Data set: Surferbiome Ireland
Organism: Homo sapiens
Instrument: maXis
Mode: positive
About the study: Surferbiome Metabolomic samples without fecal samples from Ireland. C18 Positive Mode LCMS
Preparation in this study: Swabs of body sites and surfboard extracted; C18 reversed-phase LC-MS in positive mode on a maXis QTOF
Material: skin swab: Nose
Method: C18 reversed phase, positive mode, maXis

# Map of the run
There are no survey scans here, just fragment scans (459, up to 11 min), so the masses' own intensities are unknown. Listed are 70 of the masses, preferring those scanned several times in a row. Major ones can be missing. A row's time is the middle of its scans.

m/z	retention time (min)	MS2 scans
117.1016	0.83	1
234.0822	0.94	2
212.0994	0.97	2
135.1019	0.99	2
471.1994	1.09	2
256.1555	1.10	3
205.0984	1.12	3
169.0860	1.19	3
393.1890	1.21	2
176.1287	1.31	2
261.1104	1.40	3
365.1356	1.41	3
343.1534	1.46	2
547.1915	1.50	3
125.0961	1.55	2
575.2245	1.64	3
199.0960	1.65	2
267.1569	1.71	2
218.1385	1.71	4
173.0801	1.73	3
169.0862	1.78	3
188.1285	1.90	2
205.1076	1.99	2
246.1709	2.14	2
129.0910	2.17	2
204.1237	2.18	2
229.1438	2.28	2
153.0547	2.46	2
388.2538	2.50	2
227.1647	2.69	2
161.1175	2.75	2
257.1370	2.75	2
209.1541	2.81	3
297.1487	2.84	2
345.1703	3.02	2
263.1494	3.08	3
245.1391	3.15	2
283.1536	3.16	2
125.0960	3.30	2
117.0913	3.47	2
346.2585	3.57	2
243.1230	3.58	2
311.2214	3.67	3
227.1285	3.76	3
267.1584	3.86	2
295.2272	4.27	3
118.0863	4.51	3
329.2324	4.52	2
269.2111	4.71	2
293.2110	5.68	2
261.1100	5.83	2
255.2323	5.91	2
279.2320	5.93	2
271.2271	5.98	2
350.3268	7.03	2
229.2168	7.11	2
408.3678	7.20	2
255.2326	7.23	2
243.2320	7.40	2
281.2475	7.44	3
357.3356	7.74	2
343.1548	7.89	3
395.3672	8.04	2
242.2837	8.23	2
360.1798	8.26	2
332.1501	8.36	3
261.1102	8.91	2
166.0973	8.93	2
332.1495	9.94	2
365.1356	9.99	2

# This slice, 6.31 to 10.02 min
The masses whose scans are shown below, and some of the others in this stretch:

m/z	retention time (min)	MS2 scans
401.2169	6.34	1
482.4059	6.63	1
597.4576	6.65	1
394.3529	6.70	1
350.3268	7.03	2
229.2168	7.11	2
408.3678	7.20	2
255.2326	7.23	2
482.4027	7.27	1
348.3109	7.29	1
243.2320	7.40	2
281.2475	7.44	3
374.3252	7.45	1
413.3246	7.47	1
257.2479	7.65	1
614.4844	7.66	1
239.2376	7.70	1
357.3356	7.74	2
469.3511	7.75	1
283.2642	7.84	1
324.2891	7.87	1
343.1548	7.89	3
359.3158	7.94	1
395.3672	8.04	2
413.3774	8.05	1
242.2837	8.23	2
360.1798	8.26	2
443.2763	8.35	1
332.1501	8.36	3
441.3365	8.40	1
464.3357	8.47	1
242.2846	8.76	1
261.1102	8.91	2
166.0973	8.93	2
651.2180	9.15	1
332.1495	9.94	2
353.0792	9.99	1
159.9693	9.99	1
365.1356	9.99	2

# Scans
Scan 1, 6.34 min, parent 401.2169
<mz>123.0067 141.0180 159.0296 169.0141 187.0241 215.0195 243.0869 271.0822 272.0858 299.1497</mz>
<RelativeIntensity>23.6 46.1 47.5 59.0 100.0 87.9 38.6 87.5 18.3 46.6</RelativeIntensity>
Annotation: C20H33O8+; most likely C20H32O8 as [M+H]+. No structure assigned. Confidence 0.94.
Fragment ions:
299.1497 = C15H23O6+
271.0822 = C12H15O7+
243.0869 = C11H15O6+
215.0195 = C8H7O7+
187.0241 = C7H7O6+
169.0141 = C7H5O5+
159.0296 = C6H7O5+
141.0180 = C6H5O4+

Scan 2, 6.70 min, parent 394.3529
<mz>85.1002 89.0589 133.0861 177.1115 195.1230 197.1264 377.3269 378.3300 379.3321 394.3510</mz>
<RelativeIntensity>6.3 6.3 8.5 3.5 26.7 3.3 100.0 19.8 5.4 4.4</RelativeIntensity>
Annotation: C21H48NO5+; most likely C21H44O5 as [M+NH4]+. No structure assigned. Confidence 0.96.
Fragment ions:
394.3510 = precursor
377.3269 = C21H45O5+ loss of NH3
195.1230 = C8H19O5+
85.1002 = C6H13+
Possible structures for C21H44O5 [M+NH4]+ (probability):
2-[2-[2-(2-tridecoxyethoxy)ethoxy]ethoxy]ethanol, CCCCCCCCCCCCCOCCOCCOCCOCCO: 24%
2-[2-[2-[2-(11-methyldodecoxy)ethoxy]ethoxy]ethoxy]ethanol, CC(C)CCCCCCCCCCOCCOCCOCCOCCO: 10%
CCCCCCCCCC(C)CCOCCOCCOCCOCCO (in silico): 3%
other: 63%

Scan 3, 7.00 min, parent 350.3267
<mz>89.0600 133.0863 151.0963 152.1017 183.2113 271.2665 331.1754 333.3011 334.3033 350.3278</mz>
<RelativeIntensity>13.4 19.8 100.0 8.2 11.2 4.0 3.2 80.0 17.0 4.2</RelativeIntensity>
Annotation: C19H44NO4+; most likely C19H40O4 as [M+NH4]+. No structure assigned. Confidence 0.94.
Fragment ions:
350.3278 = precursor
333.3011 = C19H41O4+ loss of NH3
183.2113 = C13H27+
151.0963 = C6H15O4+
Possible structures for C19H40O4 [M+NH4]+ (probability):
2-[2-(2-tridecoxyethoxy)ethoxy]ethanol, CCCCCCCCCCCCCOCCOCCOCCO: 50%
other: 50%

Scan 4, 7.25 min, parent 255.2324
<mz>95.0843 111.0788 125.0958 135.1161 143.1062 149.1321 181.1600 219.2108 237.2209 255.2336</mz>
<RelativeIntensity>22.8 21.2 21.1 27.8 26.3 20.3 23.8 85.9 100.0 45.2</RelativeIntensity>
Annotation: Composition C16H31O2+; not identified further. Confidence 1.00.
Fragment ions:
255.2336 = precursor
237.2209 = C16H29O+ loss of H2O
219.2108 = C16H27+ loss of 2 H2O
143.1062 = C8H15O2+
135.1161 = C10H15+
125.0958 = C8H13O+

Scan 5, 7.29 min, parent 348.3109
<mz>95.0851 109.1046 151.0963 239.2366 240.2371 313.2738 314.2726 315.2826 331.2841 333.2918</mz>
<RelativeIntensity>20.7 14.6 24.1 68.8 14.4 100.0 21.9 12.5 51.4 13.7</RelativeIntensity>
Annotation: Composition C19H42NO4+; not identified further. Confidence 1.00.
Fragment ions:
331.2841 = C19H39O4+ loss of NH3
313.2738 = C19H37O3+ loss of H2O + NH3
239.2366 = C16H31O+
151.0963 = C6H15O4+
95.0851 = C7H11+

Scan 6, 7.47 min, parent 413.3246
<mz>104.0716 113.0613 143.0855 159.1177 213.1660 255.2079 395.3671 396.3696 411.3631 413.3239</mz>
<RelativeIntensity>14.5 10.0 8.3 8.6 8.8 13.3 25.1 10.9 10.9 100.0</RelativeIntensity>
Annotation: Tentative composition C22H46NaO5+. Another ion of the same compound would help confirm this.

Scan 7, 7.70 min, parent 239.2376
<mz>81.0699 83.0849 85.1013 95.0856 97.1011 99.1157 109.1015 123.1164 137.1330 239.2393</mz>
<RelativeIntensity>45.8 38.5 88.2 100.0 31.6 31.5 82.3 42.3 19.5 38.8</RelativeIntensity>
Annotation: Composition C16H31O+; not identified further. Confidence 1.00. Class: Fatty Acyls.
Fragment ions:
239.2393 = precursor
137.1330 = C10H17+
123.1164 = C9H15+
109.1015 = C8H13+
97.1011 = C7H13+
95.0856 = C7H11+
85.1013 = C6H13+
83.0849 = C6H11+
81.0699 = C6H9+

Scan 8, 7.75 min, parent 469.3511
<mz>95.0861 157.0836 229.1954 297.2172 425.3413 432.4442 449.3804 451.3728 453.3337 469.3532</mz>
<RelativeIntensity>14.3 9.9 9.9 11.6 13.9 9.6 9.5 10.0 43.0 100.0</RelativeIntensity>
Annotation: By mass alone: 95.0861 C7H11+.

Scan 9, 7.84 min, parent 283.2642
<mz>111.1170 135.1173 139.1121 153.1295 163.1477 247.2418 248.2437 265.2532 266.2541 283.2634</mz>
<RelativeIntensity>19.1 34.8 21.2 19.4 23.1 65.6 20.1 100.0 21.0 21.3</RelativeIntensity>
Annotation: Composition C18H35O2+; not identified further. Confidence 1.00.
Fragment ions:
283.2634 = precursor
265.2532 = C18H33O+ loss of H2O
247.2418 = C18H31+ loss of 2 H2O
139.1121 = C9H15O+
135.1173 = C10H15+
111.1170 = C8H15+

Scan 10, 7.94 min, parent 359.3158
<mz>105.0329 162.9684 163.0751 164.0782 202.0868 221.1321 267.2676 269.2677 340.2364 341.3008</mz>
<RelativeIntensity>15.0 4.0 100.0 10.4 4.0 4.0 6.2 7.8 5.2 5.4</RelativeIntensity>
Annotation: Tentative composition C21H43O4+.

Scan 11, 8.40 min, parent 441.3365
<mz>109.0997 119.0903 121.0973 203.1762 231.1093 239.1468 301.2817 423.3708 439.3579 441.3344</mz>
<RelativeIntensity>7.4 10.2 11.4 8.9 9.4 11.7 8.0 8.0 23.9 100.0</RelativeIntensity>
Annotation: No annotation.

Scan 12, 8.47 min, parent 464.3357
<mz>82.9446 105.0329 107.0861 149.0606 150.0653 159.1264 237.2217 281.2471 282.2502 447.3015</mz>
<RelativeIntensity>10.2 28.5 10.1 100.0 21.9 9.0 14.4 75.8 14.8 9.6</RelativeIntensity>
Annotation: Tentative composition C27H46NO5+. A better scan would help confirm this. Confidence 0.76.
Fragment ions:
281.2471 = C18H33O2+
237.2217 = C16H29O+
149.0606 = C9H9O2+
107.0861 = C8H11+
105.0329 = C7H5O+

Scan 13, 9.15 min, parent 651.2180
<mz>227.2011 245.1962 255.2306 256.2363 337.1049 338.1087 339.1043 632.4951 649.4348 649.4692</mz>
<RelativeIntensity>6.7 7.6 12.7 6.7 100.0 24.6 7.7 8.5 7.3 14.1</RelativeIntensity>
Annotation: No annotation.

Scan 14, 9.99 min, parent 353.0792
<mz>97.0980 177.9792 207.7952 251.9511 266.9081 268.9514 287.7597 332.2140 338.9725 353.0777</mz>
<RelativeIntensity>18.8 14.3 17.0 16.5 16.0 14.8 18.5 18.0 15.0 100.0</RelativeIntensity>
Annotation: Tentative composition C18H18KO5+. Another ion of the same compound would help confirm this. Much of the strong signal is not assigned to this ion.

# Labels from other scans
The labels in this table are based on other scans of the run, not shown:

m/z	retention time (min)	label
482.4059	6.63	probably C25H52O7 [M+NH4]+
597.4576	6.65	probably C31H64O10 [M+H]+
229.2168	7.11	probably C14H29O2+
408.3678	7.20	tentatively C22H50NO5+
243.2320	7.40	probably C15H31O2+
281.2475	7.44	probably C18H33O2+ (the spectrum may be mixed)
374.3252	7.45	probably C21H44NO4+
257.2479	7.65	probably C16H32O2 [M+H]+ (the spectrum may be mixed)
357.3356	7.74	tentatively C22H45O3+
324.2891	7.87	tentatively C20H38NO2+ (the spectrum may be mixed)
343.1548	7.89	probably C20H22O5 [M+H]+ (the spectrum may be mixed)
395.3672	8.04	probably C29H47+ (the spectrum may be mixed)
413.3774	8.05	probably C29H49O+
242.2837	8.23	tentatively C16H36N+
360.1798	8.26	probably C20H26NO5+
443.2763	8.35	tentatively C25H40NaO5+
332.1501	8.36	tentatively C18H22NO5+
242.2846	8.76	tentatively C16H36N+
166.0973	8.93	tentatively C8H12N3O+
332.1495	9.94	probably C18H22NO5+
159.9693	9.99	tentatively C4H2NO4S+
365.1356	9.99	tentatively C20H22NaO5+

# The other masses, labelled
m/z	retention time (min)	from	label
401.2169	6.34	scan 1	probably C20H32O8 [M+H]+
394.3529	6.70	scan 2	probably C21H44O5 [M+NH4]+
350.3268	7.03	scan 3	probably C19H40O4 [M+NH4]+
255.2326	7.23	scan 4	C16H31O2+
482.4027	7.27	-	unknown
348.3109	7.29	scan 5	C19H42NO4+
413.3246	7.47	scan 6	tentatively C22H46NaO5+
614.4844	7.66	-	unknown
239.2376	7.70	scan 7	C16H31O+
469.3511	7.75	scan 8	unknown
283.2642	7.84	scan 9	C18H35O2+
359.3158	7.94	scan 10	tentatively C21H43O4+
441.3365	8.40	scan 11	unknown
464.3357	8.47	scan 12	tentatively C27H46NO5+
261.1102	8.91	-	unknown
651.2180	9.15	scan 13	unknown
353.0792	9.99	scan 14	tentatively C18H18KO5+ (the spectrum may be mixed)